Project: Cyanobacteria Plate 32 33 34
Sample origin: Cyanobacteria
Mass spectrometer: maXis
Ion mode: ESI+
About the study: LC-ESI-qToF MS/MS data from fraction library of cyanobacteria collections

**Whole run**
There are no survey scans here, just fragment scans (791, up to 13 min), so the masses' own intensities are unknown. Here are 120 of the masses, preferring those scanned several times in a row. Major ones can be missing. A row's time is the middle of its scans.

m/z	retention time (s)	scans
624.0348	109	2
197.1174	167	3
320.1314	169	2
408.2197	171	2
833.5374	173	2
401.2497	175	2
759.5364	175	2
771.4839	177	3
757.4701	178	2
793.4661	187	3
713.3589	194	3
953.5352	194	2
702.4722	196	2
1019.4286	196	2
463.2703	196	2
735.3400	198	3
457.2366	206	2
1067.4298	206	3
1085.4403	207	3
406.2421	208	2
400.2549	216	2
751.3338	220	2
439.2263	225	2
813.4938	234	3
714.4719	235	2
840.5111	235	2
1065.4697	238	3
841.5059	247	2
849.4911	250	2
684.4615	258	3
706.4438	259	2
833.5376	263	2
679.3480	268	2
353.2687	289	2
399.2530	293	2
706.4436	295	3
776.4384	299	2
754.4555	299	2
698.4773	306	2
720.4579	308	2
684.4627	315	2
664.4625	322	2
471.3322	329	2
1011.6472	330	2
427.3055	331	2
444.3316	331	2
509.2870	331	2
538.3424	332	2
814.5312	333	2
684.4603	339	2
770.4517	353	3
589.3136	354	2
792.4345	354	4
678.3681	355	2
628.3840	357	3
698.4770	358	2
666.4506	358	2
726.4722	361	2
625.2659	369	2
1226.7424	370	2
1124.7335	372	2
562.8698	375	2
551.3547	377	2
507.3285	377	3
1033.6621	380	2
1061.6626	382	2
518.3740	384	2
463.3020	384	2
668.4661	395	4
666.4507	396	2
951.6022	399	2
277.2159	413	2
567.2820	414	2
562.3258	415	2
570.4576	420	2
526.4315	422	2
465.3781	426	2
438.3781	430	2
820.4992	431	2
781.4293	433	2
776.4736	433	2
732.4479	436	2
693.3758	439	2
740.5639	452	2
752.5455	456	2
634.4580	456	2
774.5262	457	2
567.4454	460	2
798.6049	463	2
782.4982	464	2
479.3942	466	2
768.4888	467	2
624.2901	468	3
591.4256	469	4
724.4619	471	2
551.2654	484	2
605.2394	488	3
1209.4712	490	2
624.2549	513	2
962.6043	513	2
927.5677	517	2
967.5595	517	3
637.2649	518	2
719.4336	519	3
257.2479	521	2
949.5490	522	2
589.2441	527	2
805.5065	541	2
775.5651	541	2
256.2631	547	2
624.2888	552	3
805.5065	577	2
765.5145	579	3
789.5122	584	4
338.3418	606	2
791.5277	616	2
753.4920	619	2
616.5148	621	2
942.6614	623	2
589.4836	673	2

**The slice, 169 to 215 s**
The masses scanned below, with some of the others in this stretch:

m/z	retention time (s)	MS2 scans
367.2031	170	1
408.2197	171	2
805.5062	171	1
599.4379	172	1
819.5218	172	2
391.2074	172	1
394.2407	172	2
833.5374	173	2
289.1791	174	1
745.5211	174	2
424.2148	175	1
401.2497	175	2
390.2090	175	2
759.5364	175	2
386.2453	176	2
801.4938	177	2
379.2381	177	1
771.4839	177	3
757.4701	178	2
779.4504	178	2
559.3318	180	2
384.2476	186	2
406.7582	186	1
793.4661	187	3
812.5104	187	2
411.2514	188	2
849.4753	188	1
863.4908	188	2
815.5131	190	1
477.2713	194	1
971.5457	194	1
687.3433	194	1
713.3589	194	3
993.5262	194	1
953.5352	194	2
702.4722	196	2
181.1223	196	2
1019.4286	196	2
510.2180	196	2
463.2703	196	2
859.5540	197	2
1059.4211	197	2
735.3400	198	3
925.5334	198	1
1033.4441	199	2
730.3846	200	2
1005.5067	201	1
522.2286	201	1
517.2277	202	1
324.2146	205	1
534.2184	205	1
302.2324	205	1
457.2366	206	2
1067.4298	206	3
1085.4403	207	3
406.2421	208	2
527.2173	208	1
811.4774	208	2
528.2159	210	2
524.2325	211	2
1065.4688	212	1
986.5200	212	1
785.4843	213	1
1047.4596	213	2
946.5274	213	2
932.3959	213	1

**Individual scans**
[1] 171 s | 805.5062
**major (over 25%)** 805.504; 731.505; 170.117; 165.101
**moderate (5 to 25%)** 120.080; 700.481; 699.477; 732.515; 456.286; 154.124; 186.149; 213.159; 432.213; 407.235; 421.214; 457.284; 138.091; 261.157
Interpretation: Precursor loses C2H2O3 to 731.505.

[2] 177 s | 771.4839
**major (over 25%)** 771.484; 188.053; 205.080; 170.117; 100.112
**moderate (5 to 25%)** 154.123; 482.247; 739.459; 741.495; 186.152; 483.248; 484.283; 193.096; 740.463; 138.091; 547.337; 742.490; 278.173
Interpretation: Tentatively CCC(C)C(C(CC(=O)N1CCCC1C(CC(=O)NC(Cc1ccccc1)c1nccs1)OC)OC)N(C)C(=O)C(NC(=O)C(C(C)C)N(C)C)C(C)C or a related isomer (C41H66N6O6S, [M+H]+). (p = 0.51). Class: Peptidomimetics.
Chance of each structure for C41H66N6O6S [M+H]+: CCC(C)C(C(CC(=O)N1CCCC1C(CC(=O)NC(Cc1ccccc1)c1nccs1)OC)OC)N(C)C(=O)C(NC(=O)C(C(C)C)N(C)C)C(C)C: 35%; other: 65%
Peak formulas, by exact mass: 771.484: C41H67N6O6S+ (precursor); 740.463: C40H64N6O5S+•; 739.459: C40H63N6O5S+; 482.247: C27H36N3O3S+; 205.080: C11H13N2S+; 193.096: C10H13N2O2+; 188.053: C11H10NS+; 170.117: C9H16NO2+; 154.123: C9H16NO+; 138.091: C8H12NO+; 100.112: C6H14N+

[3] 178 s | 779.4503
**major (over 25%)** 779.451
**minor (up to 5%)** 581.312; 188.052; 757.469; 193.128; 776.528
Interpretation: Tentatively CCC(C)C(C(CC(=O)N1CCCC1C(OC)C(C)C(=O)NC(Cc1ccccc1)c1nccs1)OC)N(C)C(=O)C(NC(=O)C(N)C(C)C)C(C)C or a related isomer (C40H64N6O6S, [M+Na]+). This ion alone may not settle the call. (p = 0.51).
Peak formulas, by exact mass: 779.451: C40H64N6NaO6S+ (precursor); 193.128: C6H17N4O3+

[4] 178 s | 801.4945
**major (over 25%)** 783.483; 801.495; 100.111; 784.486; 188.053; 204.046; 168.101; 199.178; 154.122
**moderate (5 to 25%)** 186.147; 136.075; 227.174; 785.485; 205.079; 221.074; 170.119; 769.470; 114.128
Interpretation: Precursor loses H2O to 783.483, CH4O to 769.470. Small ions: 114.128 C7H16N+, 100.111 C6H14N+.

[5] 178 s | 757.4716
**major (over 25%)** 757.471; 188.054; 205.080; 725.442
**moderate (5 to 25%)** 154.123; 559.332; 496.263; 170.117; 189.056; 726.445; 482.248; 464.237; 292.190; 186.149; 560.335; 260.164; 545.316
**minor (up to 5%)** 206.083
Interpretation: Elutes with scan 3, and together they fit one molecule, C40H64N6O6S, as [M+Na]+ there and [M+H]+ here. That would make the ion C40H65N6O6S+.
Chance of each structure for C40H64N6O6S [M+H]+: CCC(C)C(C(CC(=O)N1CCCC1C(OC)C(C)C(=O)NC(Cc1ccccc1)c1nccs1)OC)N(C)C(=O)C(NC(=O)C(C)(C)NC)C(C)C: 18%; CCC(C)C(C(CC(=O)N1CCCC1C(OC)C(C)C(=O)NC(Cc1ccccc1)c1nccs1)OC)N(C)C(=O)C(NC(=O)C(C)(C)CN)C(C)C: 7%; CCC(C)C(C(CC(=O)N1CCCC1C(OC)C(C)C(=O)NC(Cc1ccccc1)c1nccs1)OC)N(C)C(=O)C(NC(=O)C(N)C(C)C)C(C)C: 4%; other: 71%
Peak formulas, by exact mass: 757.471: C40H65N6O6S+ (precursor); 725.442: C39H61N6O5S+; 559.332: C30H47N4O4S+; 545.316: C29H45N4O4S+; 496.263: C28H38N3O3S+; 482.248: C27H36N3O3S+; 464.237: C27H34N3O2S+; 292.190: C17H26NO3+; 260.164: C16H22NO2+; 205.080: C11H13N2S+; 186.149: C10H20NO2+; 170.117: C9H16NO2+; 154.123: C9H16NO+

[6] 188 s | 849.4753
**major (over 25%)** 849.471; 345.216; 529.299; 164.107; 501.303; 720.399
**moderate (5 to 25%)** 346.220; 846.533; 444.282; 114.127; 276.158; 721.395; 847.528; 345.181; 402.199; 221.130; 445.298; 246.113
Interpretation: Small ions: 114.127 C7H16N+.

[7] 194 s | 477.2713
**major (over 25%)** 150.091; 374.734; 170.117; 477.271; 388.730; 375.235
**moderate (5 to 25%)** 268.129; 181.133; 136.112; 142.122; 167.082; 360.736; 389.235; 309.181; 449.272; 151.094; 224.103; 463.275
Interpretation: Small ions: 136.112 C9H14N+.

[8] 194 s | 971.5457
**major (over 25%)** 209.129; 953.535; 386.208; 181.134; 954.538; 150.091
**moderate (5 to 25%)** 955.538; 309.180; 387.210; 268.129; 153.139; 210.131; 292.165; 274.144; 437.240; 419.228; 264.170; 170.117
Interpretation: Precursor loses H2O to 953.535. Small ions: 153.139 C9H17N2+.

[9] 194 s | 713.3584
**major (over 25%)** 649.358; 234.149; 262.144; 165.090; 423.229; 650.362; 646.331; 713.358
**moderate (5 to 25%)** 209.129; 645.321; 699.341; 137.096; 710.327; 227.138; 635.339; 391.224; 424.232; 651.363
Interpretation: Ion formula probably C37H53N4O8S+. (p = 0.59).
Peak formulas, by exact mass: 713.358: C37H53N4O8S+ (precursor); 699.341: C36H51N4O8S+; 645.321: C34H49N2O8S+; 262.144: C15H20NO3+; 234.149: C14H20NO2+; 227.138: C11H19N2O3+; 209.129: C11H17N2O2+; 165.090: C10H13O2+; 137.096: C9H13O+

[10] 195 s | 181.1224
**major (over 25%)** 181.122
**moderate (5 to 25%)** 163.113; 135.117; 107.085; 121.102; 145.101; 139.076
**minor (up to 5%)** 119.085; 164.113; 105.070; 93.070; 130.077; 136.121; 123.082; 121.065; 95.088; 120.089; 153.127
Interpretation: [M+H]+ of C11H16O2, probably Dihydroactinidiolide, CC1(C)CCCC2(C)OC(=O)C=C12. (p = 0.81). Class: Benzofurans.
Chance of each structure for C11H16O2 [M+H]+: Dihydroactinidiolide, CC1(C)CCCC2(C)OC(=O)C=C12: 81%; other: 19%
Peak formulas, by exact mass: 181.122: C11H17O2+ (precursor); 163.113: C11H15O+; 153.127: C10H17O+; 145.101: C11H13+; 139.076: C8H11O2+; 135.117: C10H15+; 130.077: C10H10+•; 121.102: C9H13+; 121.065: C8H9O+; 119.085: C9H11+; 107.085: C8H11+; 105.070: C8H9+; 93.070: C7H9+

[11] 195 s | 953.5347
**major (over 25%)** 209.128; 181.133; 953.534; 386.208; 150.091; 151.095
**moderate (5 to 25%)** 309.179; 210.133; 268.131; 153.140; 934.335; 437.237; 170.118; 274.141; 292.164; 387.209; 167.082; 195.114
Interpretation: Small ions: 153.140 C9H17N2+.

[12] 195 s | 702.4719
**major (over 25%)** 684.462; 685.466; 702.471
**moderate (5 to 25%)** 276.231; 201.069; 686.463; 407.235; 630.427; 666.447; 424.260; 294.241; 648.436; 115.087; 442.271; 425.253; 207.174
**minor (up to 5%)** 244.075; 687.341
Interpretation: Precursor loses H2O to 684.462, 2 H2O to 666.447. Small ions: 115.087 C5H11N2O+. Tentative formulas, best first: C36H68N3O8S+ 0.17; C39H64N3O8+ 0.13.

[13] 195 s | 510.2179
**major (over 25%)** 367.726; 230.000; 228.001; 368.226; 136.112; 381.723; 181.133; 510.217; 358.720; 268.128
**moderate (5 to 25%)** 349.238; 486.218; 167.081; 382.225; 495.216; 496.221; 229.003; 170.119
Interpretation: Small ions: 136.112 C9H14N+.

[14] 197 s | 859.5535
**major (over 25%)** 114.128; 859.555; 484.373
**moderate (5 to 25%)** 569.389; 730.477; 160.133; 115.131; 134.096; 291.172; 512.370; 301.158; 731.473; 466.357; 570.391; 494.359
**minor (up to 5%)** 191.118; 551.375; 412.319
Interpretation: Ion C45H75N6O10+, likely [M+H]+ of C45H74N6O10; structure open. (p = 0.93). Class: Peptidomimetics.
Peak formulas, by exact mass: 859.555: C45H75N6O10+ (precursor); 494.359: C27H48N3O5+; 301.158: C22H21O+; 291.172: C16H23N2O3+; 191.118: C11H15N2O+; 160.133: C8H18NO2+; 134.096: C9H12N+; 114.128: C7H16N+

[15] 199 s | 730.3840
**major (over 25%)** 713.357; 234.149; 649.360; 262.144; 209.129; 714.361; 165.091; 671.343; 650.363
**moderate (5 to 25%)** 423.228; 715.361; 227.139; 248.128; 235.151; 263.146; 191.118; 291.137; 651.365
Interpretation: Ion C37H56N5O8S+, likely [M+NH4]+ of C37H52N4O8S; structure open. (p = 0.94).
Peak formulas, by exact mass: 713.357: C37H53N4O8S+; 671.343: C35H51N4O7S+; 262.144: C15H20NO3+; 248.128: C14H18NO3+; 234.149: C14H20NO2+; 227.139: C11H19N2O3+; 209.129: C11H17N2O2+; 191.118: C11H15N2O+; 165.091: C10H13O2+

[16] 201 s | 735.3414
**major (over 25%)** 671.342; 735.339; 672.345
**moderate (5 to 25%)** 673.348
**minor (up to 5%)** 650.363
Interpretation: Elutes with scan 15, and together they fit one molecule, C37H52N4O8S, as [M+NH4]+ there and [M+Na]+ here. So this ion is probably C37H52N4NaO8S+.

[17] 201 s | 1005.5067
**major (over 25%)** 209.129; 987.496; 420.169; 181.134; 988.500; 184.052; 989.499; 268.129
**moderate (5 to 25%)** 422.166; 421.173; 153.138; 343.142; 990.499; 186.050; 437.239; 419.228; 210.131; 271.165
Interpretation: Precursor loses H2O to 987.496. Small ions: 153.138 C9H17N2+.

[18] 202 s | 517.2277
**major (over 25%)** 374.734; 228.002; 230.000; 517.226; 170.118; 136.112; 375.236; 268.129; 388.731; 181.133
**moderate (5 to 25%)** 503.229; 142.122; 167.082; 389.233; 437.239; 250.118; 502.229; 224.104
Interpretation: Small ions: 136.112 C9H14N+.

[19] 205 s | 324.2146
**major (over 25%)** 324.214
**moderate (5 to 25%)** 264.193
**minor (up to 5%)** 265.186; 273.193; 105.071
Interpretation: Tentatively 2-(dodecylamino)butanedioic acid, CCCCCCCCCCCCNC(CC(=O)O)C(=O)O or a related isomer (C16H31NO4, [M+Na]+). (p = 0.52).
Peak formulas, by exact mass: 324.214: C16H31NNaO4+ (precursor); 264.193: C14H27NNaO2+

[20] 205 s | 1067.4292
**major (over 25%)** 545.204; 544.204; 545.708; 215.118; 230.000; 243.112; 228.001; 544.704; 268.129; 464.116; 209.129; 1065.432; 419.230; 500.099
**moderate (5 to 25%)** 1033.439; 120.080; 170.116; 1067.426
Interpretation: Precursor loses H2S to 1033.439. Small ions: 120.080 C8H10N+. Possible markers: 120.080 (phenylalanine immonium).

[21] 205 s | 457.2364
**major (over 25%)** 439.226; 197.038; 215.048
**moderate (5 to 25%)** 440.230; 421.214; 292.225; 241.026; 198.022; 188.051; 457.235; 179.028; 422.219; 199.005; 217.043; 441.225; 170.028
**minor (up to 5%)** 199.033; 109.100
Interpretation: Precursor loses H2O to 439.226, 2 H2O to 421.214.

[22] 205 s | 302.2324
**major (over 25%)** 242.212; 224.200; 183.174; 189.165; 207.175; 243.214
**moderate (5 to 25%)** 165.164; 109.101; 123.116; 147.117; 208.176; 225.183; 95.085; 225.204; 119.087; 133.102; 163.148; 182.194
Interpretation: Comes out with scan 19, and the two masses fit one molecule, C16H31NO4, as [M+Na]+ there and [M+H]+ here. That would make the ion C16H32NO4+.
Peak formulas, by exact mass: 242.212: C14H28NO2+; 224.200: C14H26NO+; 207.175: C14H23O+; 189.165: C14H21+; 183.174: C12H23O+; 165.164: C12H21+; 163.148: C12H19+; 147.117: C11H15+; 133.102: C10H13+; 123.116: C9H15+; 109.101: C8H13+; 95.085: C7H11+

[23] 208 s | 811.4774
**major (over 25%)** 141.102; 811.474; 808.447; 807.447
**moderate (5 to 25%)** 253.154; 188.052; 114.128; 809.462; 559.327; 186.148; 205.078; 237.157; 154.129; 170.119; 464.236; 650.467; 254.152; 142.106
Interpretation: Small ions: 170.119 C9H16NO2+, 114.128 C7H16N+.

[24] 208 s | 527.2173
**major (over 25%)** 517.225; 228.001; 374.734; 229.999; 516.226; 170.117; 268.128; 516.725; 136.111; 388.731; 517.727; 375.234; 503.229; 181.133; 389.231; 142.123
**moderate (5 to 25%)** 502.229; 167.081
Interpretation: Small ions: 136.111 C9H14N+.

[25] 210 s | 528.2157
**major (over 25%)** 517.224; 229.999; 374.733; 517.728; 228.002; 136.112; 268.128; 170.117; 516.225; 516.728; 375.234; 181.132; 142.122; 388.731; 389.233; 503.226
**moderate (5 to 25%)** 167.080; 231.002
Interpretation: Small ions: 136.112 C9H14N+.

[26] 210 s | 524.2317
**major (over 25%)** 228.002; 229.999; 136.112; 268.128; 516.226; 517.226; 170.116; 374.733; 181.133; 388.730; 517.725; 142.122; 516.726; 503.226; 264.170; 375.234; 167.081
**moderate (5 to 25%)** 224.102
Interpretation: Small ions: 136.112 C9H14N+.

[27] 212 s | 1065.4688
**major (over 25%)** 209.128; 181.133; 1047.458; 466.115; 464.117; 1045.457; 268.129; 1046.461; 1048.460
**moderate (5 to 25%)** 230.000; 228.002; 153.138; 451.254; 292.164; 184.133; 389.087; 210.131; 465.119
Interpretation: Precursor loses H2O to 1047.458, HF to 1045.457. Small ions: 153.138 C9H17N2+.

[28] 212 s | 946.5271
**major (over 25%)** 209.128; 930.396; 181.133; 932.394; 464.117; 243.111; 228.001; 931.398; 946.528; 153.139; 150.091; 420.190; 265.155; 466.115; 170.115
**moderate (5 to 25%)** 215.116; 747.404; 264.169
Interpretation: Small ions: 153.139 C9H17N2+.

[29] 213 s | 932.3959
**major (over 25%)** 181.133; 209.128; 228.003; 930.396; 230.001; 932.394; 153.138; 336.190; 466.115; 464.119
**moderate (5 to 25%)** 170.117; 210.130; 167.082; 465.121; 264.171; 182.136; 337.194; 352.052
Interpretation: Small ions: 153.138 C9H17N2+.

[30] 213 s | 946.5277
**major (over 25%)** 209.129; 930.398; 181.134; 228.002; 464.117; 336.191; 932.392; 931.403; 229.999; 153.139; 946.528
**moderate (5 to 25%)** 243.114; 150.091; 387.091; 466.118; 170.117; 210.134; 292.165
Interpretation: Small ions: 153.139 C9H17N2+.

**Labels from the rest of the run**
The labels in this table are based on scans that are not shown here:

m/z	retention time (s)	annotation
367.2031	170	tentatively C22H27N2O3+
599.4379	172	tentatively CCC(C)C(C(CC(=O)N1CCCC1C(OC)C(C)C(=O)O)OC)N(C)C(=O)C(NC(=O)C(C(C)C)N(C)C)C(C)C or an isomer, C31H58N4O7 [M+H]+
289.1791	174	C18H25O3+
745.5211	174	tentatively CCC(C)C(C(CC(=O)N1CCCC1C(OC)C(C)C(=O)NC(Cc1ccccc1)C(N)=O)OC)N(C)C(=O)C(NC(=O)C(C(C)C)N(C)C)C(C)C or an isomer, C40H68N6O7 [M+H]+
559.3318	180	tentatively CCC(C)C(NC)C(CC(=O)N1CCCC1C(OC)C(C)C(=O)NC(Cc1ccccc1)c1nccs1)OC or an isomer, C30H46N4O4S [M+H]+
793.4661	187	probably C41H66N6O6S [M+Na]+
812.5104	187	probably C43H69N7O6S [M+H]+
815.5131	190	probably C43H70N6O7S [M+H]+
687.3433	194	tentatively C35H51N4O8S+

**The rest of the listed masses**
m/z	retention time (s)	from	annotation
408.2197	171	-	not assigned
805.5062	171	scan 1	not assigned
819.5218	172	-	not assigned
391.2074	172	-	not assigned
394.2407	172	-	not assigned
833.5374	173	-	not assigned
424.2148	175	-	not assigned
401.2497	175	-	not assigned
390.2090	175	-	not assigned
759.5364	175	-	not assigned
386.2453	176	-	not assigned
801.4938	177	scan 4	not assigned
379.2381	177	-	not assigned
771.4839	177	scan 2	tentatively CCC(C)C(C(CC(=O)N1CCCC1C(CC(=O)NC(Cc1ccccc1)c1nccs1)OC)OC)N(C)C(=O)C(NC(=O)C(C(C)C)N(C)C)C(C)C or an isomer, C41H66N6O6S [M+H]+
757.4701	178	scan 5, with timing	probably [M+H]+ of the molecule that gives 779.4504 (C40H64N6O6S)
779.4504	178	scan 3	tentatively CCC(C)C(C(CC(=O)N1CCCC1C(OC)C(C)C(=O)NC(Cc1ccccc1)c1nccs1)OC)N(C)C(=O)C(NC(=O)C(N)C(C)C)C(C)C or an isomer, C40H64N6O6S [M+Na]+
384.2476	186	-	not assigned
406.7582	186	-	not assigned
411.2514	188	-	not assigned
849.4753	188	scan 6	not assigned
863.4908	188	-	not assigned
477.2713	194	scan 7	not assigned
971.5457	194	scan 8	not assigned
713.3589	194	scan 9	tentatively C37H53N4O8S+
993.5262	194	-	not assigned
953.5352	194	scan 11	not assigned
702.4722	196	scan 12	not assigned
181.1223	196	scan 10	likely Dihydroactinidiolide, C11H16O2 [M+H]+
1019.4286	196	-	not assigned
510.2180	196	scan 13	not assigned
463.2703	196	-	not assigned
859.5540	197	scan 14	probably C45H74N6O10 [M+H]+
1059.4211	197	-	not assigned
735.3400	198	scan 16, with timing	probably [M+Na]+ of the molecule that gives 730.3846 (C37H52N4O8S)
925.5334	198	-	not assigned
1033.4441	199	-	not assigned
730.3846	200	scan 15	probably C37H52N4O8S [M+NH4]+
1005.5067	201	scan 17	not assigned
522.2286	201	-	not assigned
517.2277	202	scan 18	not assigned
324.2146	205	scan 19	tentatively 2-(dodecylamino)butanedioic acid or an isomer, C16H31NO4 [M+Na]+
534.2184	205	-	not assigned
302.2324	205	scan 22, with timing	probably [M+H]+ of the molecule that gives 324.2146 (tentatively 2-(dodecylamino)butanedioic acid or an isomer)
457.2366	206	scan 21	not assigned
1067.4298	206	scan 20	not assigned
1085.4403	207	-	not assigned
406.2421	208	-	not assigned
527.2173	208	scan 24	not assigned
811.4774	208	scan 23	not assigned
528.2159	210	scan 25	not assigned
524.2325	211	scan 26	not assigned
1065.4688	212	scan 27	not assigned
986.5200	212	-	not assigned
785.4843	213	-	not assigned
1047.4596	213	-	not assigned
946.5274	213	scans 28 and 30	not assigned
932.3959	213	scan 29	not assigned

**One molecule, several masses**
- At 178 s, 2 masses probably come from one molecule, tentatively CCC(C)C(C(CC(=O)N1CCCC1C(OC)C(C)C(=O)NC(Cc1ccccc1)c1nccs1)OC)N(C)C(=O)C(NC(=O)C(N)C(C)C)C(C)C or an isomer (C40H64N6O6S): 779.4504 [M+Na]+ and 757.4701 [M+H]+.
- At 200 s, 2 masses probably come from one molecule, C37H52N4O8S: 730.3846 [M+NH4]+ and 735.3400 [M+Na]+.
- At 205 s, 2 masses probably come from one molecule, tentatively 2-(dodecylamino)butanedioic acid or an isomer (C16H31NO4): 324.2146 [M+Na]+ and 302.2324 [M+H]+.